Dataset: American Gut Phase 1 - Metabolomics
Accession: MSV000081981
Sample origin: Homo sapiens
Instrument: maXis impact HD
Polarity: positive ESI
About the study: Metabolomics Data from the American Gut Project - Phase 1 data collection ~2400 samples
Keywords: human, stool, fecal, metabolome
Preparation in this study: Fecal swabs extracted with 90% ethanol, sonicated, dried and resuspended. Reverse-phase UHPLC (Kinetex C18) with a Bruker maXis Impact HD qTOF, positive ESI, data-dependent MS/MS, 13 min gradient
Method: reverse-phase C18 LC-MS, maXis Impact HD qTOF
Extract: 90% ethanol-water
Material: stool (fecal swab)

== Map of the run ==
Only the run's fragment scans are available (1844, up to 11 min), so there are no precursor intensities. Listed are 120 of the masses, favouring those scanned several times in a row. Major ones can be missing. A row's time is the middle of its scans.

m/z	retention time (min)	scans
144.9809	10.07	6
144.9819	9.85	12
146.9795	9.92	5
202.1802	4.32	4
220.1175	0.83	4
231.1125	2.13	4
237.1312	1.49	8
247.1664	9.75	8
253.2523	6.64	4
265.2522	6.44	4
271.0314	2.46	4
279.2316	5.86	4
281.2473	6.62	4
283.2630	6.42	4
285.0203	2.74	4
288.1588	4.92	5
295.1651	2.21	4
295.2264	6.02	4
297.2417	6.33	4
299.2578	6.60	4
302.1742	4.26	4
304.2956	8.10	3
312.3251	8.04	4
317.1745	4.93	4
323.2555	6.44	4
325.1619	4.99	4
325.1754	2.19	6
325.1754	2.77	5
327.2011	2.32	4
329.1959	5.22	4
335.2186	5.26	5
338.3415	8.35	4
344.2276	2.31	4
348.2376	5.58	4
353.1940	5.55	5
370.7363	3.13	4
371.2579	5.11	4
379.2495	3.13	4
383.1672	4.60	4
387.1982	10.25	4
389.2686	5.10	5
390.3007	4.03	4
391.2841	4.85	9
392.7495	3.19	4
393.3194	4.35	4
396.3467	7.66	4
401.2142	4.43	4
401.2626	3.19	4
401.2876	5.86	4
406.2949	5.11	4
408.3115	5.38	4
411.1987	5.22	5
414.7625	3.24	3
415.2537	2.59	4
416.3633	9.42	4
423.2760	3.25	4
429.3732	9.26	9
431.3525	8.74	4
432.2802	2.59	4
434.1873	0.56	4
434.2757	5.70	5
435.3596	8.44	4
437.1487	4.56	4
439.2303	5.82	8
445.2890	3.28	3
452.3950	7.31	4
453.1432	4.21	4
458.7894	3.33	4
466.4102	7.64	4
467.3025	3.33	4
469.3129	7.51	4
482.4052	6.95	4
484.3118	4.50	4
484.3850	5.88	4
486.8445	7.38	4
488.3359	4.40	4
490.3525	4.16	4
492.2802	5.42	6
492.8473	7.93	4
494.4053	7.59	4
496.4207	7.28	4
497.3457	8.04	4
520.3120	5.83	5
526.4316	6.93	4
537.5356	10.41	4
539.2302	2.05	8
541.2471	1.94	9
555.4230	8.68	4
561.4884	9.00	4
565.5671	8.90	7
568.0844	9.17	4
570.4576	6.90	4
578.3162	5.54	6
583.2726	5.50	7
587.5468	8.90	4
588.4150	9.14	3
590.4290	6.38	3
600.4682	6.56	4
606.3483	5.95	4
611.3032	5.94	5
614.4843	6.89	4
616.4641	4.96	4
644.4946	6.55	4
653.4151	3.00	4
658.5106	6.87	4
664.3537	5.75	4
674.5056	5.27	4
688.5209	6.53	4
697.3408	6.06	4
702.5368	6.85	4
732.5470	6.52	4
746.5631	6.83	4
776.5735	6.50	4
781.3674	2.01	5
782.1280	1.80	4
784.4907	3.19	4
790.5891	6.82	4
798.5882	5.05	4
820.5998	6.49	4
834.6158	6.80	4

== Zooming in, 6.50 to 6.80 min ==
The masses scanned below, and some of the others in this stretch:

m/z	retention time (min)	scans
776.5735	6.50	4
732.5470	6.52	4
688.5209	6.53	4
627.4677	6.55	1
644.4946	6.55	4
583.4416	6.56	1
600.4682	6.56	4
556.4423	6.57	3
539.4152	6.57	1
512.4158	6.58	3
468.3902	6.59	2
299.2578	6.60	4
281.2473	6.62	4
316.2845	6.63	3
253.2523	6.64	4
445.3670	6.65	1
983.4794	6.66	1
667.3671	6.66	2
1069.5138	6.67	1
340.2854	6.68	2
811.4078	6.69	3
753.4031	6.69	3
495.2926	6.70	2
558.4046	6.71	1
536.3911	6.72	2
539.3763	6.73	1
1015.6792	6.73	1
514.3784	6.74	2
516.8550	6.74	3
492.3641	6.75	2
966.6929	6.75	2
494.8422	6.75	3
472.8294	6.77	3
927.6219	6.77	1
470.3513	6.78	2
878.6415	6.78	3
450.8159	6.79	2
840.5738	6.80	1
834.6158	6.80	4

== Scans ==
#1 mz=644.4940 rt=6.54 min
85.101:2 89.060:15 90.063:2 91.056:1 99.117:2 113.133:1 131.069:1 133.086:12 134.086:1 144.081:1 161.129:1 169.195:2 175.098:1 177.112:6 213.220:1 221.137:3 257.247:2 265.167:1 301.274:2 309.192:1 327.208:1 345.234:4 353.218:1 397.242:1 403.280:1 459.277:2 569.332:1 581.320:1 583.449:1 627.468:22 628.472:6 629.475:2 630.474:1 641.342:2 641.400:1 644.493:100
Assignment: [M+NH4]+ of C32H66O11; a weak lead is CCCCCCCCCCCCOCCOCCOCCOCCOCCOCCOCCOCCOCCOCCO or something close to it. Estimated probability 0.51. Class: Organooxygen compounds.
Annotated peaks: m/z 85.101 C6H13+ | m/z 89.060 C4H9O2+ | m/z 99.117 C7H15+ | m/z 169.195 C12H25+ | m/z 221.137 C10H21O5+ | m/z 257.247 C16H33O2+ | m/z 301.274 C18H37O3+ | m/z 459.277 C20H43O11+ | m/z 627.468 C32H67O11+ loss of NH3 | m/z 644.493 C32H70NO11+ precursor

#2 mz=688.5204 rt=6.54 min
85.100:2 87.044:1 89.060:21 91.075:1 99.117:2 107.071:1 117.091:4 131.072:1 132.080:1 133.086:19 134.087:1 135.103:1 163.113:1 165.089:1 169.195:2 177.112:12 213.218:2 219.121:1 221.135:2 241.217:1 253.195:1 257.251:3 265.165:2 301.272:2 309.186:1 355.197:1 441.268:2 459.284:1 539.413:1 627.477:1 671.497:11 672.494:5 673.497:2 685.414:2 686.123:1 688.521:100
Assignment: Ion C34H74NO12+, likely [M+NH4]+ of C34H70O12; structure open. Estimated probability 0.86.
Candidates for C34H70O12 [M+NH4]+, with the chance of each: 48% CCCCCCCCCCCCOCCOCCOCCOCCOCCOCCOCCOCCOCCOCCOCCO | 52% none of these
Annotated peaks: m/z 87.044 C4H7O2+ | m/z 89.060 C4H9O2+ | m/z 91.075 C4H11O2+ | m/z 99.117 C7H15+ | m/z 117.091 C6H13O2+ | m/z 169.195 C12H25+ | m/z 301.272 C18H37O3+ | m/z 355.197 C15H31O9+ | m/z 539.413 C28H59O9+ | m/z 688.521 C34H74NO12+ precursor

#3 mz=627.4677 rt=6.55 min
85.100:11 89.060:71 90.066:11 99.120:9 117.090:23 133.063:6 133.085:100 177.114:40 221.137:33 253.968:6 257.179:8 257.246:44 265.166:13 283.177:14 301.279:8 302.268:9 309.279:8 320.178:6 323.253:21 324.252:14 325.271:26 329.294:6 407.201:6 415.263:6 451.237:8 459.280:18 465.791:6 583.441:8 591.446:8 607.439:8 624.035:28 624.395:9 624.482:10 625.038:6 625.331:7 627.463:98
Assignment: Elutes with scan 1, and together they fit one molecule, C32H66O11, as [M+NH4]+ there and [M+H]+ here. [M+H]+ of C32H66O11; a weak lead is CCCCCCCCCCCCOCCOCCOCCOCCOCCOCCOCCOCCOCCOCCO or something close to it. Estimated probability 0.68.
Annotated peaks: m/z 85.100 C6H13+ | m/z 89.060 C4H9O2+ | m/z 117.090 C6H13O2+ | m/z 221.137 C10H21O5+ | m/z 257.246 C16H33O2+ | m/z 459.280 C20H43O11+ | m/z 583.441 C30H63O10+ loss of C2H4O | m/z 591.446 C32H63O9+ loss of 2 H2O | m/z 627.463 C32H67O11+ precursor

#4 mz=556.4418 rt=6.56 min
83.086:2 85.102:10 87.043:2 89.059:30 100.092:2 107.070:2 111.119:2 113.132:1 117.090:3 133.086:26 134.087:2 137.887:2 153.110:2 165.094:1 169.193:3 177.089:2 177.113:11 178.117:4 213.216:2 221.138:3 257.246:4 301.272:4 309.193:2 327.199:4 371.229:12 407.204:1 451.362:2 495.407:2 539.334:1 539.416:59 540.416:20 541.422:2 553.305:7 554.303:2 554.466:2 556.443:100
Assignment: Tentative composition C28H62NO9+. This scan alone may not settle the call.

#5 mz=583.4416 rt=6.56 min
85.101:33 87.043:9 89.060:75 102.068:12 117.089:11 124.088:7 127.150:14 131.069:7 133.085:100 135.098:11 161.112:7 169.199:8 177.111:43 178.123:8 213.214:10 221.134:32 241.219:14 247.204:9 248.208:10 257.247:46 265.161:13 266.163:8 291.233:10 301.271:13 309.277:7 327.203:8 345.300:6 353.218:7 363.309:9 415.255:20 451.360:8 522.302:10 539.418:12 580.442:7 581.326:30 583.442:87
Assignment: [M+H]+ of C30H62O10; a weak lead is Polidocanol, CCCCCCCCCCCCOCCOCCOCCOCCOCCOCCOCCOCCOCCO or something close to it. This ion alone may not settle the call. Estimated probability 0.53.
Annotated peaks: m/z 85.101 C6H13+ | m/z 89.060 C4H9O2+ | m/z 257.247 C16H33O2+ | m/z 309.277 C20H37O2+ | m/z 345.300 C20H41O4+ | m/z 363.309 C20H43O5+ | m/z 451.360 C24H51O7+ | m/z 583.442 C30H63O10+ precursor

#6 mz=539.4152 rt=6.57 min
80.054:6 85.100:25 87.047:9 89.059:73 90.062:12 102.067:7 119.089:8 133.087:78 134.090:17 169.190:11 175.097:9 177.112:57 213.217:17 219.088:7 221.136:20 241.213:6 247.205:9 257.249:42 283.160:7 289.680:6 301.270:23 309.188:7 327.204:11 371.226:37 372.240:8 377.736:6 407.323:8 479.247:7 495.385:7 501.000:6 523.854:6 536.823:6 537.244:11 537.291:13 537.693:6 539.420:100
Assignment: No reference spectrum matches. Formula: undetermined. Fragments with one fitting formula: 89.059 C4H9O2+.

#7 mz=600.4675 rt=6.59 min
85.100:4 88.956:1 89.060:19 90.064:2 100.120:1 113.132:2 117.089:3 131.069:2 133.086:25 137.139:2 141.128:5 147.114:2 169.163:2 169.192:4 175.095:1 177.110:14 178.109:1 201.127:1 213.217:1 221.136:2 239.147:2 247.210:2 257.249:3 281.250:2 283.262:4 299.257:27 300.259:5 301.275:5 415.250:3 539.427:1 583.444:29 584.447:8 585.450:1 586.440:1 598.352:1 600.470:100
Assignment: Comes out with scan 5, and together they fit one molecule, C30H62O10, as [M+H]+ there and [M+NH4]+ here. That would make the ion C30H66NO10+.
Annotated peaks: m/z 85.100 C6H13+ | m/z 89.060 C4H9O2+ | m/z 113.132 C8H17+ | m/z 131.069 C6H11O3+ | m/z 141.128 C9H17O+ | m/z 175.095 C8H15O4+ | m/z 201.127 C14H17O+ | m/z 283.262 C18H35O2+ | m/z 299.257 C18H35O3+ | m/z 301.275 C21H35N+• | m/z 600.470 C30H66NO10+ precursor

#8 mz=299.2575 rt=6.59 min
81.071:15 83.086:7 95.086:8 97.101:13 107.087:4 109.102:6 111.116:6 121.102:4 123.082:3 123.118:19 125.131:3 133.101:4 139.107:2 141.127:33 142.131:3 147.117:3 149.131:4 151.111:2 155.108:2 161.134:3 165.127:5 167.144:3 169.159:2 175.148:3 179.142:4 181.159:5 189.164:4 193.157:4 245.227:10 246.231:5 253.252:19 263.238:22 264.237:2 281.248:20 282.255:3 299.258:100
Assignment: Ion formula C18H35O3+; adduct and structure open. This scan alone may not settle the call. Estimated probability 0.96.
Candidates for C18H34O3 [M+H]+, with the chance of each: 23% FA 18:1+1O, CCCCCCCCC1OC1CCCCCCCC(=O)O | 9% 10-Oxooctadecanoic acid, CCCCCCCCC(=O)CCCCCCCCC(=O)O | 3% 9-Oxooctadecanoic acid, CCCCCCCCCC(=O)CCCCCCCC(=O)O | 3% 15-oxo-octadecanoic acid, CCCC(=O)CCCCCCCCCCCCCC(=O)O | 62% none of these
Annotated peaks: m/z 81.071 C6H9+ | m/z 83.086 C6H11+ | m/z 95.086 C7H11+ | m/z 97.101 C7H13+ | m/z 109.102 C8H13+ | m/z 111.116 C8H15+ | m/z 125.131 C9H17+ | m/z 141.127 C9H17O+ | m/z 147.117 C11H15+ | m/z 151.111 C10H15O+ | m/z 169.159 C11H21O+ | m/z 181.159 C12H21O+ | m/z 253.252 C17H33O+ loss of CH2O2 | m/z 299.258 C18H35O3+ precursor

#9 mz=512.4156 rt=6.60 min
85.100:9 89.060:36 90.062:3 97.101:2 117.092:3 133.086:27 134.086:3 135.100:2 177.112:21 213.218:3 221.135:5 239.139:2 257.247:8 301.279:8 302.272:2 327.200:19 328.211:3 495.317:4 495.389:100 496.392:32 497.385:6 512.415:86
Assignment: [M+NH4]+ of C26H54O8; a weak lead is Dodecylheptaglycol, CCCCCCCCCCCCOCCOCCOCCOCCOCCOCCOCCO or something close to it. Estimated probability 0.68.
Annotated peaks: m/z 85.100 C6H13+ | m/z 89.060 C4H9O2+ | m/z 257.247 C16H33O2+ | m/z 327.200 C14H31O8+ | m/z 495.389 C26H55O8+ loss of NH3 | m/z 512.415 C26H58NO8+ precursor

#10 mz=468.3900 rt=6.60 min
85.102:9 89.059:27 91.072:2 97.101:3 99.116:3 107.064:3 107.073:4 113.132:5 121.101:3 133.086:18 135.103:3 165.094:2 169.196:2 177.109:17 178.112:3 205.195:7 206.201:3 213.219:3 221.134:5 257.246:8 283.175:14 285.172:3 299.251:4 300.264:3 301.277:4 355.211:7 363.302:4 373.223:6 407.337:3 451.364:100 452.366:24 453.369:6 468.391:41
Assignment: Tentative composition C24H54NO7+. This scan alone may not settle the call.

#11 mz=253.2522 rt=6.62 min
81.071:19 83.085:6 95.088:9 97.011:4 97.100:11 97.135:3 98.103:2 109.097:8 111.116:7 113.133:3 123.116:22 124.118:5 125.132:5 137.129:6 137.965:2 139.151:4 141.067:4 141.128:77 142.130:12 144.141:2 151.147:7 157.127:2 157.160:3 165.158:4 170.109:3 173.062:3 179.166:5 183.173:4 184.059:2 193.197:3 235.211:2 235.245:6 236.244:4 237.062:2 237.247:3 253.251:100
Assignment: Ion C17H33O+, likely [M+H]+ of C17H32O; structure open. This scan alone may not settle the call. Estimated probability 0.83.
Candidates for C17H32O [M+H]+, with the chance of each: 13% heptadec-16-en-7-one, C=CCCCCCCCCC(=O)CCCCCC | 11% Siphonarienone, CCCC(C)CC(C)CC(C)C=C(C)C(=O)CC | 4% heptadec-6-en-2-one, CCCCCCCCCCC=CCCCC(C)=O | 4% 1,16-Heptadecadien-3-one, C=CCCCCCCCCCCCCC(=O)CC | 68% none of these
Annotated peaks: m/z 81.071 C6H9+ | m/z 83.085 C6H11+ | m/z 97.100 C7H13+ | m/z 111.116 C8H15+ | m/z 123.116 C9H15+ | m/z 125.132 C9H17+ | m/z 141.128 C9H17O+ | m/z 151.147 C11H19+ | m/z 183.173 C12H23O+ loss of C5H10 | m/z 253.251 C17H33O+ precursor

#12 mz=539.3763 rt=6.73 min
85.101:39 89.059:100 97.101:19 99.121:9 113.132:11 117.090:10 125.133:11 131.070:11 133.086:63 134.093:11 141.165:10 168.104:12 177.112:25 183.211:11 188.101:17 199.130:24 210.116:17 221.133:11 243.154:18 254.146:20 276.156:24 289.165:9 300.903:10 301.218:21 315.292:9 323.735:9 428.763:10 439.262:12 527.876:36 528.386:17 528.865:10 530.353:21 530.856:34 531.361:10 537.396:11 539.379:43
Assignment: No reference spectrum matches. Formula: undetermined. Fragments with one fitting formula: 113.132 C8H17+, 97.101 C7H13+, 89.059 C4H9O2+, 85.101 C6H13+.

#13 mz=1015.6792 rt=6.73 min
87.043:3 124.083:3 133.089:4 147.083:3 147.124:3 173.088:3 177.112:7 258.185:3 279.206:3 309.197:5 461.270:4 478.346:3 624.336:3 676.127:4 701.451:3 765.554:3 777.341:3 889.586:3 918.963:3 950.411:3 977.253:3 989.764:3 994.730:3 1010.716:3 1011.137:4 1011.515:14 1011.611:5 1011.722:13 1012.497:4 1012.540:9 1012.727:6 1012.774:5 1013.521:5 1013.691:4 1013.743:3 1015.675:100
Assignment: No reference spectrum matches. Formula: undetermined. Fragments with one fitting formula: 147.124 C5H15N4O+, 87.043 C4H7O2+.

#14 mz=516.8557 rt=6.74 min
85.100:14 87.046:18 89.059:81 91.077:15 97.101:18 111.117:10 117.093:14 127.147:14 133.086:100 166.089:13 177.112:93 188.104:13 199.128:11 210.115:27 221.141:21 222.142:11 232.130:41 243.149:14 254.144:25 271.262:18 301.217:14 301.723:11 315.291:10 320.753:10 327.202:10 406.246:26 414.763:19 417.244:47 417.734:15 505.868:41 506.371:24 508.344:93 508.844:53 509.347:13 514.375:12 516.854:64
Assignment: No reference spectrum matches. Formula: undetermined. Fragments with one fitting formula: 127.147 C9H19+, 111.117 C8H15+, 97.101 C7H13+, 89.059 C4H9O2+.

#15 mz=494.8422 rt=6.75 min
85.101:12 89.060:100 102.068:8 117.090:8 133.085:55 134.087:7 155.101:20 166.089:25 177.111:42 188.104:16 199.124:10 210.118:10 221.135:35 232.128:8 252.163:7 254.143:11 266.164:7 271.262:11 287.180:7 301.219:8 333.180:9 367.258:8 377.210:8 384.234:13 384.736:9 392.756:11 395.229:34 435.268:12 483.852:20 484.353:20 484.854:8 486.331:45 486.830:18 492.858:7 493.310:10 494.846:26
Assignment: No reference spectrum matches. Formula: undetermined. Fragments with one fitting formula: 117.090 C6H13O2+, 89.060 C4H9O2+, 85.101 C6H13+.

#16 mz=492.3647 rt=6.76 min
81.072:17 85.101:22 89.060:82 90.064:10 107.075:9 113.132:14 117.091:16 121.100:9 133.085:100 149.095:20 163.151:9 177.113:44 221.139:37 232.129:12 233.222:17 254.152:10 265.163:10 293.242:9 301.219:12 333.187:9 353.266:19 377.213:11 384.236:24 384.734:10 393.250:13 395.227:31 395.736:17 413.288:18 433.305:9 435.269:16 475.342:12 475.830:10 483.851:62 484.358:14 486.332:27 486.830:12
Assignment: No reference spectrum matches. Formula: undetermined. Fragments with one fitting formula: 117.091 C6H13O2+, 113.132 C8H17+, 85.101 C6H13+.

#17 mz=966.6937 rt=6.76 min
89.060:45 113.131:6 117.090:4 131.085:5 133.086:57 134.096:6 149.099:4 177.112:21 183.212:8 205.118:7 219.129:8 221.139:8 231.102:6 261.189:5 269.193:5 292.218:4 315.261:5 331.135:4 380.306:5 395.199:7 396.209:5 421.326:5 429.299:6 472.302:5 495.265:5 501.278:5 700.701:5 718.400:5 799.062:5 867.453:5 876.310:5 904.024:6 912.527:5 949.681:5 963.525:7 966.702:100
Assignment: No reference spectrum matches. Formula: undetermined. Fragments with one fitting formula: 134.096 C9H12N+, 131.085 C10H11+, 89.060 C4H9O2+.

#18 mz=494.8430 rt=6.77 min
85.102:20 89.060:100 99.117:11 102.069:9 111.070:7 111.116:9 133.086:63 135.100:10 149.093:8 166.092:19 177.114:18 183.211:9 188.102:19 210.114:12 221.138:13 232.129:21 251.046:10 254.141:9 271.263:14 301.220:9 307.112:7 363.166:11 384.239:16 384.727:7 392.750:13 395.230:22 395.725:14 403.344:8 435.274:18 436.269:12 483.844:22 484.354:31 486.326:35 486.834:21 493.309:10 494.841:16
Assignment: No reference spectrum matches. Formula: undetermined. Fragments with one fitting formula: 111.116 C8H15+, 99.117 C7H15+, 89.060 C4H9O2+.

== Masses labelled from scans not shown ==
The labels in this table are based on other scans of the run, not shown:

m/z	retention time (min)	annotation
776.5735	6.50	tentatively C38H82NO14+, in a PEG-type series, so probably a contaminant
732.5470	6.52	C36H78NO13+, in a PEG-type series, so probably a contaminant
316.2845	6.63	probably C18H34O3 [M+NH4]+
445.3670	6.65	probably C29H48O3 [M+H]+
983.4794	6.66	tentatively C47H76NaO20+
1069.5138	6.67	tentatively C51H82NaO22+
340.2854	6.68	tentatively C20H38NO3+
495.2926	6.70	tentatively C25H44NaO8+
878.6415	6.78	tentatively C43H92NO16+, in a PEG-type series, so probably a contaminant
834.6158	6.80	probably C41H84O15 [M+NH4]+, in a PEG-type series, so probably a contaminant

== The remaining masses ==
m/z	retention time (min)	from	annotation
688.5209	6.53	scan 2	probably C34H70O12 [M+NH4]+, in a PEG-type series, so probably a contaminant
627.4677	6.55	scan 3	tentatively CCCCCCCCCCCCOCCOCCOCCOCCOCCOCCOCCOCCOCCOCCO or an isomer, C32H66O11 [M+H]+, usually a lab contaminant
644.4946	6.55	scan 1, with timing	probably [M+NH4]+ of the molecule that gives 627.4677 (tentatively CCCCCCCCCCCCOCCOCCOCCOCCOCCOCCOCCOCCOCCOCCO or an isomer), usually a lab contaminant
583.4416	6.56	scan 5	tentatively Polidocanol or an isomer, C30H62O10 [M+H]+, usually a lab contaminant
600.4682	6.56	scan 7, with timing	probably [M+NH4]+ of the molecule that gives 583.4416 (tentatively Polidocanol or an isomer), usually a lab contaminant
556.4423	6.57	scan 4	tentatively C28H62NO9+, in a PEG-type series, so probably a contaminant
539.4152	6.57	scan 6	unknown
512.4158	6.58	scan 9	tentatively Dodecylheptaglycol or an isomer, C26H54O8 [M+NH4]+, usually a lab contaminant
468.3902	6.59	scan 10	tentatively C24H54NO7+, in a PEG-type series, so probably a contaminant
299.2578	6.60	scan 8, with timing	probably [M+H]+ of the molecule that gives 316.2845 (C18H34O3)
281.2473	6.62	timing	probably [M+H-H2O]+ of the molecule that gives 316.2845 (C18H34O3)
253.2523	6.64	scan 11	probably C17H32O [M+H]+
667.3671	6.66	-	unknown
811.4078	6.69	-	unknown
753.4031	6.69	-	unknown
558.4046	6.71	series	probably a PEG-type polymer or detergent, in a series with steps of C2H4O
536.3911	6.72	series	probably a PEG-type polymer or detergent, in a series with steps of C2H4O
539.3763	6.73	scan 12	unknown
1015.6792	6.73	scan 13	unknown
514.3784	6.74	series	probably a PEG-type polymer or detergent, in a series with steps of C2H4O
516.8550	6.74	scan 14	unknown
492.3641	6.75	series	probably a PEG-type polymer or detergent, in a series with steps of C2H4O
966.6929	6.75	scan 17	unknown
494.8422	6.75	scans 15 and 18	unknown
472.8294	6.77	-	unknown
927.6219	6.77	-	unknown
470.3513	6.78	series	probably a PEG-type polymer or detergent, in a series with steps of C2H4O
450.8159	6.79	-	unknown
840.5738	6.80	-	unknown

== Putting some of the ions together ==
- At 6.55 min, 2 masses probably come from one molecule, tentatively CCCCCCCCCCCCOCCOCCOCCOCCOCCOCCOCCOCCOCCOCCO or an isomer (C32H66O11), usually a lab contaminant: 627.4677 [M+H]+ and 644.4946 [M+NH4]+.
- At 6.56 min, 2 masses probably come from one molecule, tentatively Polidocanol or an isomer (C30H62O10), usually a lab contaminant: 583.4416 [M+H]+ and 600.4682 [M+NH4]+.
- At 6.63 min, 3 masses probably come from one molecule, C18H34O3: 316.2845 [M+NH4]+, 299.2578 [M+H]+ and 281.2473 [M+H-H2O]+.